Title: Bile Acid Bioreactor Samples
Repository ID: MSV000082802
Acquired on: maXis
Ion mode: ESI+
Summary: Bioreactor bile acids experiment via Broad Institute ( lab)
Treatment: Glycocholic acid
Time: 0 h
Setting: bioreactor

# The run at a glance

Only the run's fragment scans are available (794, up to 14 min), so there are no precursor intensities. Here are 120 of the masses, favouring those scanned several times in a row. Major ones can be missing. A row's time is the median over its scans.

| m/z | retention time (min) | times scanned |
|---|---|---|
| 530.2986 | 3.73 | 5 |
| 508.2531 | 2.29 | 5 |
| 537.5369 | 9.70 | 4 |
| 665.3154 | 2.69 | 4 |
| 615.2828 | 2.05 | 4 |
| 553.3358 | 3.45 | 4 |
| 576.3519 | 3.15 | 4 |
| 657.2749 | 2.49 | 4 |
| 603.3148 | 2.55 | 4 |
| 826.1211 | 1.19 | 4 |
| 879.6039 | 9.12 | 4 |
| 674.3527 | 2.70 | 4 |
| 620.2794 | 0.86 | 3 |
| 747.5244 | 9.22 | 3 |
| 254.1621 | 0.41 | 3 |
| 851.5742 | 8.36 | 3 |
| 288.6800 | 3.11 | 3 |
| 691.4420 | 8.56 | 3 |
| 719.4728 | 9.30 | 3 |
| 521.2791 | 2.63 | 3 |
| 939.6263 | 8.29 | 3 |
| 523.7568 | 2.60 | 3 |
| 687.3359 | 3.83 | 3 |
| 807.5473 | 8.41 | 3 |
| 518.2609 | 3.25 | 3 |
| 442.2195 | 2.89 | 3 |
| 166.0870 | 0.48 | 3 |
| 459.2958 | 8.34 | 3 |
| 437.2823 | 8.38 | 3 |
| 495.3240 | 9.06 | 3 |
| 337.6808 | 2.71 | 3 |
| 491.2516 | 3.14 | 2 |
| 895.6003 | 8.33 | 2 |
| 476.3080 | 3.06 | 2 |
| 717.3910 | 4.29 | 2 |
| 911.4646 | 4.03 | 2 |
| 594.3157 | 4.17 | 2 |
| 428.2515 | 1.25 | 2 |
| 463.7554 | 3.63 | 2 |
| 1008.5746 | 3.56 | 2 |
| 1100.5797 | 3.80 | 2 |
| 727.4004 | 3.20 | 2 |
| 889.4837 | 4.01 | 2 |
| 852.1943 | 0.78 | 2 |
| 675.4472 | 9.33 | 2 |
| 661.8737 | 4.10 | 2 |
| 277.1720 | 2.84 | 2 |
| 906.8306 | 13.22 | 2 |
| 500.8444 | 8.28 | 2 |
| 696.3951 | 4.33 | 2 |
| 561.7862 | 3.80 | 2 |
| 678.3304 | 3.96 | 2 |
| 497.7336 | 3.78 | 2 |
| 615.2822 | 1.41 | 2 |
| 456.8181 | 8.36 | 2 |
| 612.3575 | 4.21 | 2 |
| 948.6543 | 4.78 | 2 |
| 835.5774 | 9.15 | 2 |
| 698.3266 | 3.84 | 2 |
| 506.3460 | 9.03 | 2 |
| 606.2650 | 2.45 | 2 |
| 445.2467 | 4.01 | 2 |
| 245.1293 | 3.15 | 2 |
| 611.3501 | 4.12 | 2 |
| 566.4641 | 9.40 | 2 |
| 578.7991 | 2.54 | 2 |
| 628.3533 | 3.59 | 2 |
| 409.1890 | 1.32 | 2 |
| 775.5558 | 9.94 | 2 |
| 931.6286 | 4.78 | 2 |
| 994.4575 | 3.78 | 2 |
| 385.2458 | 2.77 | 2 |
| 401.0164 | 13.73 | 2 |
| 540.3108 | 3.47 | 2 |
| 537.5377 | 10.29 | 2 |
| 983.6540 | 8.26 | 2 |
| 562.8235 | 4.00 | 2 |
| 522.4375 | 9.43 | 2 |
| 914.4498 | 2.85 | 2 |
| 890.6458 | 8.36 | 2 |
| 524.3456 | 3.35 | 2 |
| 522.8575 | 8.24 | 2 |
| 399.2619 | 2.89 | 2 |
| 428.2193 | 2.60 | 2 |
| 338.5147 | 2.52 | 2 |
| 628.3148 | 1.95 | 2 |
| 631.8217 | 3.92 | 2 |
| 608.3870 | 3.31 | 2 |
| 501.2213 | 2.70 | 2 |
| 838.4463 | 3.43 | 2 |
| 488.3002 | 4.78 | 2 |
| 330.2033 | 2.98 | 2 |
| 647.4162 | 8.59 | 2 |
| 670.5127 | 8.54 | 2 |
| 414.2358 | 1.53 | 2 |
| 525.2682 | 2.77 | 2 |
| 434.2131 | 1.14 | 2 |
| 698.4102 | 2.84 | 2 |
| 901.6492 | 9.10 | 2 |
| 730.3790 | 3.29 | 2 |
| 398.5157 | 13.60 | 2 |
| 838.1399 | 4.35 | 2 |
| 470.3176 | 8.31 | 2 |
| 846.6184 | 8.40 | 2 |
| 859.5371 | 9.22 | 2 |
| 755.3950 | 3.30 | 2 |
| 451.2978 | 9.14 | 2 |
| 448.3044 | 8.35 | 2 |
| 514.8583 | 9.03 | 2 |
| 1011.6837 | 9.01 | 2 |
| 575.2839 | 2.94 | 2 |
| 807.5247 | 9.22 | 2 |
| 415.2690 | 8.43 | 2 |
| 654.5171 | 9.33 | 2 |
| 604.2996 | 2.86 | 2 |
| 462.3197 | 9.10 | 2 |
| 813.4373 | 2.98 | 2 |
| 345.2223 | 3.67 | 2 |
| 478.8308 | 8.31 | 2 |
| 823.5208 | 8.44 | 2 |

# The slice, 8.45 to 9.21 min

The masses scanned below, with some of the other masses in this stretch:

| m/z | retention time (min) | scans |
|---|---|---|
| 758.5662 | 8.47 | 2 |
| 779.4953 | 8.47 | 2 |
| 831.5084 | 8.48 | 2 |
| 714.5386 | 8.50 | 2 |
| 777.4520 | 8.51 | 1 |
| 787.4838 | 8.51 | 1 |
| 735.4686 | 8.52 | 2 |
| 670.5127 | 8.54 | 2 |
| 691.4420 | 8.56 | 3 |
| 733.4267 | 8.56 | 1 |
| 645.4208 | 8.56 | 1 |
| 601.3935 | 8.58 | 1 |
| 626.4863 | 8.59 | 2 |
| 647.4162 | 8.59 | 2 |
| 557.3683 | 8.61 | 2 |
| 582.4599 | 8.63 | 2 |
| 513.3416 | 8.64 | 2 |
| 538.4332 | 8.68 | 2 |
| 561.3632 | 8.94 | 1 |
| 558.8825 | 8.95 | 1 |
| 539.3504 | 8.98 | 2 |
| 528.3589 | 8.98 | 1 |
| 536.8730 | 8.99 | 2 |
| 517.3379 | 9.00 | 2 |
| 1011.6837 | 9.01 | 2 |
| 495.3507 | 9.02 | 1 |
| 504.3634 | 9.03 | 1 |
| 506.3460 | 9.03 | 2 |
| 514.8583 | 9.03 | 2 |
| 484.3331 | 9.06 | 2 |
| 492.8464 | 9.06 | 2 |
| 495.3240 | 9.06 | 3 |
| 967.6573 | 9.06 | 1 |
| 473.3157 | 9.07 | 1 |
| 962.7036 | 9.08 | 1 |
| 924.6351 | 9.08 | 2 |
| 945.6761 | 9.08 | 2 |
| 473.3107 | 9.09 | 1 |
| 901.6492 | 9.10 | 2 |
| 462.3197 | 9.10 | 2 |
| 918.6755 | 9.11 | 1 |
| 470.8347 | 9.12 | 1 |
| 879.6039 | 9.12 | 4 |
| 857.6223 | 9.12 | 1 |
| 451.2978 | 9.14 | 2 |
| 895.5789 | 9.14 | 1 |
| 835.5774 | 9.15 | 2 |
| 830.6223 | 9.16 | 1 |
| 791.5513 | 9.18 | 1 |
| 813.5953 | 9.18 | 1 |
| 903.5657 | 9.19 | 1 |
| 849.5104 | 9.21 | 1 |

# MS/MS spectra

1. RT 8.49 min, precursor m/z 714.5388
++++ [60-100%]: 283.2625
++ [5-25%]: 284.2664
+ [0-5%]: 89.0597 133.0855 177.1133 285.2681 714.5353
[M+NH4]+ of C36H72O12; probably CCCCCCCCCCCCCCCC(=O)OCCOCCOCCOCCOCCOCCOCCOCCOCCOCCO or a near isomer. (p = 0.74). Class: Fatty Acyls.
Fragment ions: 133.0855 C6H13O3+; 283.2625 C18H35O2+; 714.5353 C36H76NO12+ (precursor)

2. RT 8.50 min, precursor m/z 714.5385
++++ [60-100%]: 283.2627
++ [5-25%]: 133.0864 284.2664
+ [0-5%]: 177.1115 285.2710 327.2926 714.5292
[M+NH4]+ of C36H72O12; probably CCCCCCCCCCCCCCCC(=O)OCCOCCOCCOCCOCCOCCOCCOCCOCCOCCO or a near isomer. (p = 0.74).
Fragment ions: 133.0864 C6H13O3+; 283.2627 C18H35O2+; 714.5292 C36H76NO12+ (precursor)

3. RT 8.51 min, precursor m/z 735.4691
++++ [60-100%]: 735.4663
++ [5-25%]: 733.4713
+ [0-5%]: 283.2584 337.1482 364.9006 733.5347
Elutes with scan 1, and the two masses fit one molecule, C36H72O12, as [M+NH4]+ there and [M+K]+ here. That would make the ion C36H72KO12+.

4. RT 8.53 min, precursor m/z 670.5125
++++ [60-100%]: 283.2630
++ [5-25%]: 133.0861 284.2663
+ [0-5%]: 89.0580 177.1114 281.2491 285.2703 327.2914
[M+NH4]+ of C34H68O11; probably CCCCCCCCCCCCCCCC(=O)OCCOCCOCCOCCOCCOCCOCCOCCOCCO or a near isomer. (p = 0.71).
Fragment ions: 133.0861 C6H13O3+; 283.2630 C18H35O2+

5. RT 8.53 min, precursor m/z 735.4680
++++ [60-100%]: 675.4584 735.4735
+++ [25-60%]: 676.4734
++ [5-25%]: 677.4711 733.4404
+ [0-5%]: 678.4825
Comes out with scan 1, and the two masses fit one molecule, C36H72O12, as [M+NH4]+ there and [M+K]+ here. The ion is then C36H72KO12+.

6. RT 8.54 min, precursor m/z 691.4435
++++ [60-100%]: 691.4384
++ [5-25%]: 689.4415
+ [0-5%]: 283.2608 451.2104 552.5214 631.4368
Appears at about the same time as scan 4, and together they fit one molecule, C34H68O11, as [M+NH4]+ there and [M+K]+ here. That would make the ion C34H68KO11+.

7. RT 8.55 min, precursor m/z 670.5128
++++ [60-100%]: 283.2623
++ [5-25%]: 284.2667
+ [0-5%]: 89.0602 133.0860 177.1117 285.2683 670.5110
[M+NH4]+ of C34H68O11; probably CCCCCCCCCCCCCCCC(=O)OCCOCCOCCOCCOCCOCCOCCOCCOCCO or a near isomer. (p = 0.71). Class: Fatty Acyls.
Fragment ions: 283.2623 C18H35O2+; 670.5110 C34H72NO11+ (precursor)

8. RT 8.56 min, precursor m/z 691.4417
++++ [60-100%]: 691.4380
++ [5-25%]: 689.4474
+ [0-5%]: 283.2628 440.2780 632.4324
Comes out with scan 4, and together they fit one molecule, C34H68O11, as [M+NH4]+ there and [M+K]+ here. So this ion is probably C34H68KO11+.

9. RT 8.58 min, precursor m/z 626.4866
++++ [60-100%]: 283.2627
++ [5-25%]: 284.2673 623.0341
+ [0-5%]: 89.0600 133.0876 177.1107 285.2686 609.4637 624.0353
[M+NH4]+ of C32H64O10; probably CCCCCCCCCCCCCCCC(=O)OCCOCCOCCOCCOCCOCCOCCOCCO or a near isomer. (p = 0.78).
Fragment ions: 283.2627 C18H35O2+

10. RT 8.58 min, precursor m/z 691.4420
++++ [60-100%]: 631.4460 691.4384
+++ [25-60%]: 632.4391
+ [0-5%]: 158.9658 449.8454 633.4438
Appears at about the same time as scan 4, and the two masses fit one molecule, C34H68O11, as [M+NH4]+ there and [M+K]+ here. The ion is then C34H68KO11+.

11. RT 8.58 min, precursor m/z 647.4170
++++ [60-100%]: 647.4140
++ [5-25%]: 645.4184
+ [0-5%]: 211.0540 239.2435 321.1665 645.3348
Appears at about the same time as scan 9, and together they fit one molecule, C32H64O10, as [M+NH4]+ there and [M+K]+ here. That would make the ion C32H64KO10+.

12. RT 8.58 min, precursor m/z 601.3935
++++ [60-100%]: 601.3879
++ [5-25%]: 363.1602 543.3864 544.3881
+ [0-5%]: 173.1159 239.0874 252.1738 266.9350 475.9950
[M+Na]+ of C30H58O10; a weak lead is CCCCCCCCCCCCCCCC(=O)OCCOCCOCCOCCOCCOCCOCC(=O)O or something close to it. A better scan would help confirm this. (p = 0.65).
Fragment ions: 173.1159 C9H17O3+; 363.1602 C14H28NaO9+; 601.3879 C30H58NaO10+ (precursor)

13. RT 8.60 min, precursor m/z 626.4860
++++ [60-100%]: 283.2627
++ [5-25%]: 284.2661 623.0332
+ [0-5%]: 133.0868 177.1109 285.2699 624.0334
[M+NH4]+ of C32H64O10; probably CCCCCCCCCCCCCCCC(=O)OCCOCCOCCOCCOCCOCCOCCOCCO or a near isomer. (p = 0.78). Class: Fatty Acyls.
Fragment ions: 283.2627 C18H35O2+

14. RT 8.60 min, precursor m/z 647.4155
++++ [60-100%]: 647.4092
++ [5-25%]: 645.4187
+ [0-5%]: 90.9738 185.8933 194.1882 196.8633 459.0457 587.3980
Appears at about the same time as scan 9, and the two masses fit one molecule, C32H64O10, as [M+NH4]+ there and [M+K]+ here. The ion is then C32H64KO10+.

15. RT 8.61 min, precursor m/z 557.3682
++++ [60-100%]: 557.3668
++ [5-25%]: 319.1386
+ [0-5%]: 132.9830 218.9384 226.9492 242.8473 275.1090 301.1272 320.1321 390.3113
[M+Na]+ of C28H54O9; a weak lead is CCCCCCCCCCCCCCCC(=O)OCCOCCOCCOCCOCCOCC(=O)O or something close to it. A better scan would help confirm this. (p = 0.69)

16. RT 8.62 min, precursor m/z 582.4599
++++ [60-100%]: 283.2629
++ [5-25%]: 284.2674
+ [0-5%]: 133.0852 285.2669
[M+NH4]+ of C30H60O9; probably CCCCCCCCCCCCCCCC(=O)OCCOCCOCCOCCOCCOCCOCCO or a near isomer. (p = 0.75). Class: Fatty Acyls.
Fragment ions: 283.2629 C18H35O2+

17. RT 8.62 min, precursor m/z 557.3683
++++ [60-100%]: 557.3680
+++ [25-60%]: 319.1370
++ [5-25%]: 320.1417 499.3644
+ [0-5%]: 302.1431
[M+Na]+ of C28H54O9; probably CCCCCCCCCCCCCCCC(=O)OCCOCCOCCOCCOCCOCC(=O)O or a near isomer. (p = 0.74)

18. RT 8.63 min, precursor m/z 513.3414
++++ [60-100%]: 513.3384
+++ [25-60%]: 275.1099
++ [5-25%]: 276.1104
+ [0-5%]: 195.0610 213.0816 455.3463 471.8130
[M+Na]+ of C26H50O8; probably CCCCCCCCCCCCCCCC(=O)OCCOCCOCCOCCOCC(=O)O or a near isomer. (p = 0.75). Class: Carboxylic acids and derivatives.
Fragment ions: 195.0610 C8H12NaO4+; 513.3384 C26H50NaO8+ (precursor)

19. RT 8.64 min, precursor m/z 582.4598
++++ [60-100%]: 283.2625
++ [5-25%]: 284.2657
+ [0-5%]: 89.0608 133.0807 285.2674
[M+NH4]+ of C30H60O9; probably CCCCCCCCCCCCCCCC(=O)OCCOCCOCCOCCOCCOCCOCCO or a near isomer. (p = 0.75). Class: Fatty Acyls.
Fragment ions: 283.2625 C18H35O2+

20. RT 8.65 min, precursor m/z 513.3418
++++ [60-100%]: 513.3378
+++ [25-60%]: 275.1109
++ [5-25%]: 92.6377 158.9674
[M+Na]+ of C26H50O8; probably CCCCCCCCCCCCCCCC(=O)OCCOCCOCCOCCOCC(=O)O or a near isomer. A better scan would help confirm this. (p = 0.73)

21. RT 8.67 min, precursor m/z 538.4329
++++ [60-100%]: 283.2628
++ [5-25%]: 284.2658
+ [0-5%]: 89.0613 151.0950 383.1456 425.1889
[M+NH4]+ of C28H56O8; a weak lead is CCCCCCCCCCCCCCCC(=O)OCCOCCOCCOCCOCCOCCO or something close to it. A better scan would help confirm this. (p = 0.67).
Fragment ions: 283.2628 C18H35O2+

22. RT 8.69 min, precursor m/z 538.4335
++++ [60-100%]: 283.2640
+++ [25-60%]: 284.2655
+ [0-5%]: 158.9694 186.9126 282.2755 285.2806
[M+NH4]+ of C28H56O8; probably CCCCCCCCCCCCCCCC(=O)OCCOCCOCCOCCOCCOCCO or a near isomer. (p = 0.71). Class: Fatty Acyls.
Fragment ions: 283.2640 C18H35O2+

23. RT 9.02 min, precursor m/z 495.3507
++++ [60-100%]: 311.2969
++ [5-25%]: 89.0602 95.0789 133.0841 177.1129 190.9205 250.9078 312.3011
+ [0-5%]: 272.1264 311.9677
Tentative formulas, best first: C25H51O9+ 0.18. Low-mass fragments fit 89.0602 C4H9O2+.

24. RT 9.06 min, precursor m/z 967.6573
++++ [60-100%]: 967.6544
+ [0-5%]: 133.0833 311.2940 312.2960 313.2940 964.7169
Ion formula probably C48H96NaO17+. This ion alone may not settle the call.

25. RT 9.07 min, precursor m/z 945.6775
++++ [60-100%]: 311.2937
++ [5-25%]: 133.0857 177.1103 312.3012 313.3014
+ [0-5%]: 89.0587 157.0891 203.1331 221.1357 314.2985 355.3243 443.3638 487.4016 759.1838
Ion formula probably C48H97O17+. (p = 0.80).
Fragment ions: 133.0857 C6H13O3+; 177.1103 C8H17O4+; 311.2937 C20H39O2+

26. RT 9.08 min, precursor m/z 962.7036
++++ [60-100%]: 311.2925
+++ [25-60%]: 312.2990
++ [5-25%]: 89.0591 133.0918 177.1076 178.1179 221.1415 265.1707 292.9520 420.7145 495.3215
Likely formula C48H96O17 ([M+NH4]+, ion C48H100NO17+). (p = 0.80).
Possible structures for C48H96O17 [M+NH4]+ (probability): CCCCCCCCCCCCCCCCCC(=O)OCCOCCOCCOCCOCCOCCOCCOCCOCCOCCOCCOCCOCCOCCOCCO (in silico): 0.16; other: 0.84
Fragment ions: 89.0591 C4H9O2+; 311.2925 C20H39O2+

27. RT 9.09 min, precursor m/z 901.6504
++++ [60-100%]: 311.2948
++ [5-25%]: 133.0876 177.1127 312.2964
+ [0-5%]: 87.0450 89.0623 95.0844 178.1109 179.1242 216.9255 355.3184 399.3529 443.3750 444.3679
Ion formula probably C46H93O16+. (p = 0.62).
Possible structures for C46H92O16 [M+H]+ (probability): CCCCCCCCCCCCCCCCCC(=O)OCCOCCOCCOCCOCCOCCOCCOCCOCCOCCOCCOCCOCCOCCO: 0.49; other: 0.51
Fragment ions: 133.0876 C6H13O3+; 177.1127 C8H17O4+; 311.2948 C20H39O2+; 355.3184 C22H43O3+

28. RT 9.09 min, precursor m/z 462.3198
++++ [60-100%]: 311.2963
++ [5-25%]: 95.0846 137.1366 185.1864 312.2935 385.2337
Ion formula probably C27H44NO5+. A better scan would help confirm this. (p = 0.70).
Possible structures for C27H40O5 [M+NH4]+ (probability): CC1CCC2(OC1)OC1CC3C4CCC5CC(O)CCC5(C)C4C(=O)C(=O)C3(C)C1C2C: 0.06; Nummularogenin, CC1CCC2(OC1)OC1CC3C4CCC5CC(O)C(=O)CC5(C)C4CC(=O)C3(C)C1C2C: 0.04; other: 0.90
Fragment ions: 95.0846 C7H11+; 311.2963 C20H39O2+ loss of C7H5NO3; 385.2337 C24H33O4+

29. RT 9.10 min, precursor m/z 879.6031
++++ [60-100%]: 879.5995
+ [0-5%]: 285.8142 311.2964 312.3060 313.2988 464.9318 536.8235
Ion formula probably C44H88NaO15+. This ion alone may not settle the call.

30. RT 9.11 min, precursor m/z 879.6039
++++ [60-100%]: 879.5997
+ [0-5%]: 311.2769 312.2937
Ion formula probably C44H88NaO15+. This ion alone may not settle the call.

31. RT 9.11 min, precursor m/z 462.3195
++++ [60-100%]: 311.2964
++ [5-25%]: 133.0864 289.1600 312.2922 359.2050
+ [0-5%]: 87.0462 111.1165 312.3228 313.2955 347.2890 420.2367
Ion formula probably C27H44NO5+. A better scan would help confirm this. (p = 0.70).
Fragment ions: 311.2964 C20H39O2+ loss of C7H5NO3; 312.2922 C19H38NO2+ loss of C8H6O3

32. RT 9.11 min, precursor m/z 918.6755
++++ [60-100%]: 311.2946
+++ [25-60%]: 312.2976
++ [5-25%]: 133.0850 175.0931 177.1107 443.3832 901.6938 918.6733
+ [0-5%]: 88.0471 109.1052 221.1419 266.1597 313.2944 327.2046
[M+NH4]+ of C46H92O16; a weak lead is CCCCCCCCCCCCCCCCCC(=O)OCCOCCOCCOCCOCCOCCOCCOCCOCCOCCOCCOCCOCCOCCO or something close to it. (p = 0.53).
Fragment ions: 133.0850 C6H13O3+; 177.1107 C8H17O4+; 266.1597 C11H24NO6+; 311.2946 C20H39O2+; 443.3832 C30H51O2+; 918.6733 C46H96NO16+ (precursor)

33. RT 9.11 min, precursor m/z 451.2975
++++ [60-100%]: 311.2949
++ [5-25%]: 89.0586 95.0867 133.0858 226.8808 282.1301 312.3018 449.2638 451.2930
Low-mass fragments fit 95.0867 C7H11+, 89.0586 C4H9O2+.

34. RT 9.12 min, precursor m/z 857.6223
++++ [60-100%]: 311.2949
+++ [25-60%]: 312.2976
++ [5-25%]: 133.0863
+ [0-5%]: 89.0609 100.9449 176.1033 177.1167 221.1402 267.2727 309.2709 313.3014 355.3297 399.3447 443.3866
Ion formula probably C44H89O15+. (p = 0.73).
Fragment ions: 133.0863 C6H13O3+; 221.1402 C10H21O5+; 311.2949 C20H39O2+

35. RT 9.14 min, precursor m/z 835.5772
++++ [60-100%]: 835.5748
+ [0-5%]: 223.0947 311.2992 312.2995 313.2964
The ion is C42H84NaO14+. This ion alone may not settle the call.

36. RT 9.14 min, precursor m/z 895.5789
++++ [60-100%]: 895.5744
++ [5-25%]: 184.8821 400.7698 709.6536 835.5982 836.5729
Ion formula probably C44H88KO15+. This ion alone may not settle the call.

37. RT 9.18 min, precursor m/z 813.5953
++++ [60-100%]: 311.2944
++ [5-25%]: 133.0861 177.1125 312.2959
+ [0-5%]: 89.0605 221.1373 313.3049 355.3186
[M+H]+ of C42H84O14; a weak lead is CCCCCCCCCCCCCCCCCC(=O)OCCOCCOCCOCCOCCOCCOCCOCCOCCOCCOCCOCCO or something close to it. (p = 0.68).
Fragment ions: 133.0861 C6H13O3+; 177.1125 C8H17O4+; 311.2944 C20H39O2+

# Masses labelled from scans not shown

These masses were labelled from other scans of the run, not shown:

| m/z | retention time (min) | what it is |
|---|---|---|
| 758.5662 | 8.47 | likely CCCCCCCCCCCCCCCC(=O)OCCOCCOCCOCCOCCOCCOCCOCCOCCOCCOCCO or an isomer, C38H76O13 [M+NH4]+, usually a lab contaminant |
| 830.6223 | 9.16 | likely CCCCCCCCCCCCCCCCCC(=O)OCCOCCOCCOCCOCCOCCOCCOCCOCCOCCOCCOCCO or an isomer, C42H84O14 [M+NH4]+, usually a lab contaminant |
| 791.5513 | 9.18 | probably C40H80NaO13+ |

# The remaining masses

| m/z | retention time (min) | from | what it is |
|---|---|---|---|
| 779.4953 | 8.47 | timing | probably [M+K]+ of the molecule that gives 758.5662 (C38H76O13), usually a lab contaminant |
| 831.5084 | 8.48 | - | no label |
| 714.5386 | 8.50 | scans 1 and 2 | likely CCCCCCCCCCCCCCCC(=O)OCCOCCOCCOCCOCCOCCOCCOCCOCCOCCO or an isomer, C36H72O12 [M+NH4]+, usually a lab contaminant |
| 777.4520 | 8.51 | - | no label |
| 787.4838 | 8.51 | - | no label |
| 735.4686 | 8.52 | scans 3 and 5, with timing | probably [M+K]+ of the molecule that gives 714.5386 (C36H72O12), usually a lab contaminant |
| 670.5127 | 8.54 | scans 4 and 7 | likely CCCCCCCCCCCCCCCC(=O)OCCOCCOCCOCCOCCOCCOCCOCCOCCO or an isomer, C34H68O11 [M+NH4]+, usually a lab contaminant |
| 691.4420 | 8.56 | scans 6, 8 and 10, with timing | probably [M+K]+ of the molecule that gives 670.5127 (C34H68O11), usually a lab contaminant |
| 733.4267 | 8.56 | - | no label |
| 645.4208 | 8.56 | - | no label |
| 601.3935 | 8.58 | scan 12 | tentatively CCCCCCCCCCCCCCCC(=O)OCCOCCOCCOCCOCCOCCOCC(=O)O or an isomer, C30H58O10 [M+Na]+, usually a lab contaminant |
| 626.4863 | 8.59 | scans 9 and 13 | likely CCCCCCCCCCCCCCCC(=O)OCCOCCOCCOCCOCCOCCOCCOCCO or an isomer, C32H64O10 [M+NH4]+, usually a lab contaminant |
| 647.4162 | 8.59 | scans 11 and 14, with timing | probably [M+K]+ of the molecule that gives 626.4863 (C32H64O10), usually a lab contaminant |
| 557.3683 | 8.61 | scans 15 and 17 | likely CCCCCCCCCCCCCCCC(=O)OCCOCCOCCOCCOCCOCC(=O)O or an isomer, C28H54O9 [M+Na]+, usually a lab contaminant |
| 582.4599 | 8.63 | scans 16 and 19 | likely CCCCCCCCCCCCCCCC(=O)OCCOCCOCCOCCOCCOCCOCCO or an isomer, C30H60O9 [M+NH4]+, usually a lab contaminant |
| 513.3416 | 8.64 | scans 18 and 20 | likely CCCCCCCCCCCCCCCC(=O)OCCOCCOCCOCCOCC(=O)O or an isomer, C26H50O8 [M+Na]+, usually a lab contaminant |
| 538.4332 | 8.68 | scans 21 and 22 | likely CCCCCCCCCCCCCCCC(=O)OCCOCCOCCOCCOCCOCCO or an isomer, C28H56O8 [M+NH4]+, usually a lab contaminant |
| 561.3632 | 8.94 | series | likely an ethoxylated polymer, one of a series 44.026 Da apart in neutral mass |
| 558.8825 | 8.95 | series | likely an ethoxylated polymer, one of a series 44.026 Da apart in neutral mass |
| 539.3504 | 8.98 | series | likely an ethoxylated polymer, one of a series 44.026 Da apart in neutral mass |
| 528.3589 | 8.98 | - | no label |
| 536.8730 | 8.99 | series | likely an ethoxylated polymer, one of a series 44.026 Da apart in neutral mass |
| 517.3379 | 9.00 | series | likely an ethoxylated polymer, one of a series 44.026 Da apart in neutral mass |
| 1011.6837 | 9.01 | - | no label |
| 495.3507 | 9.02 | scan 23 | no label |
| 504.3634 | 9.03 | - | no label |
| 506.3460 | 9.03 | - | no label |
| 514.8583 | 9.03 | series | likely an ethoxylated polymer, one of a series 44.026 Da apart in neutral mass |
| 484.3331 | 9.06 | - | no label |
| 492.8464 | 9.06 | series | likely an ethoxylated polymer, one of a series 44.026 Da apart in neutral mass |
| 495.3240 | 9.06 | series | likely an ethoxylated polymer, one of a series 44.026 Da apart in neutral mass |
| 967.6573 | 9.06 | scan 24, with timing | probably [M+Na]+ of the molecule that gives 962.7036 (C48H96O17) |
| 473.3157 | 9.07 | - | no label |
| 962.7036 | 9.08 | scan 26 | probably C48H96O17 [M+NH4]+ |
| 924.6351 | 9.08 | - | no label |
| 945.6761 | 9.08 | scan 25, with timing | probably [M+H]+ of the molecule that gives 962.7036 (C48H96O17) |
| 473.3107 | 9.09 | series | likely an ethoxylated polymer, one of a series 44.026 Da apart in neutral mass |
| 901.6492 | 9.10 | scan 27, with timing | probably [M+H]+ of the molecule that gives 918.6755 (C46H92O16), usually a lab contaminant |
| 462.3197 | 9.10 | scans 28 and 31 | tentatively C27H44NO5+ |
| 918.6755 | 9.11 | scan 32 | tentatively CCCCCCCCCCCCCCCCCC(=O)OCCOCCOCCOCCOCCOCCOCCOCCOCCOCCOCCOCCOCCOCCO or an isomer, C46H92O16 [M+NH4]+, usually a lab contaminant |
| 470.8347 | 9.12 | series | likely an ethoxylated polymer, one of a series 44.026 Da apart in neutral mass |
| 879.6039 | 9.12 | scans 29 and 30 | tentatively C44H88NaO15+ |
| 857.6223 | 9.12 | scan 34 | tentatively C44H89O15+ |
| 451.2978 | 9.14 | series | likely an ethoxylated polymer, one of a series 44.026 Da apart in neutral mass |
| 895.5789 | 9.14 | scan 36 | tentatively C44H88KO15+ |
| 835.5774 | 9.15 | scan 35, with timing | probably [M+Na]+ of the molecule that gives 830.6223 (C42H84O14), usually a lab contaminant |
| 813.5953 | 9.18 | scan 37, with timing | probably [M+H]+ of the molecule that gives 830.6223 (C42H84O14), usually a lab contaminant |
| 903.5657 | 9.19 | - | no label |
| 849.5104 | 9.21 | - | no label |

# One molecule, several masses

- At 8.47 min, 2 masses probably come from one molecule, likely CCCCCCCCCCCCCCCC(=O)OCCOCCOCCOCCOCCOCCOCCOCCOCCOCCOCCO or an isomer (C38H76O13), usually a lab contaminant: 758.5662 [M+NH4]+ and 779.4953 [M+K]+.
- At 8.50 min, 2 masses probably come from one molecule, likely CCCCCCCCCCCCCCCC(=O)OCCOCCOCCOCCOCCOCCOCCOCCOCCOCCO or an isomer (C36H72O12), usually a lab contaminant: 714.5386 [M+NH4]+ and 735.4686 [M+K]+.
- At 8.54 min, 2 masses probably come from one molecule, likely CCCCCCCCCCCCCCCC(=O)OCCOCCOCCOCCOCCOCCOCCOCCOCCO or an isomer (C34H68O11), usually a lab contaminant: 670.5127 [M+NH4]+ and 691.4420 [M+K]+.
- At 8.59 min, 2 masses probably come from one molecule, likely CCCCCCCCCCCCCCCC(=O)OCCOCCOCCOCCOCCOCCOCCOCCO or an isomer (C32H64O10), usually a lab contaminant: 626.4863 [M+NH4]+ and 647.4162 [M+K]+.
- At 9.08 min, 3 masses probably come from one molecule, C48H96O17: 962.7036 [M+NH4]+, 945.6761 [M+H]+ and 967.6573 [M+Na]+.
- At 9.11 min, 2 masses probably come from one molecule, tentatively CCCCCCCCCCCCCCCCCC(=O)OCCOCCOCCOCCOCCOCCOCCOCCOCCOCCOCCOCCOCCOCCO or an isomer (C46H92O16), usually a lab contaminant: 918.6755 [M+NH4]+ and 901.6492 [M+H]+.
- At 9.16 min, 3 masses probably come from one molecule, likely CCCCCCCCCCCCCCCCCC(=O)OCCOCCOCCOCCOCCOCCOCCOCCOCCOCCOCCOCCO or an isomer (C42H84O14), usually a lab contaminant: 830.6223 [M+NH4]+, 813.5953 [M+H]+ and 835.5774 [M+Na]+.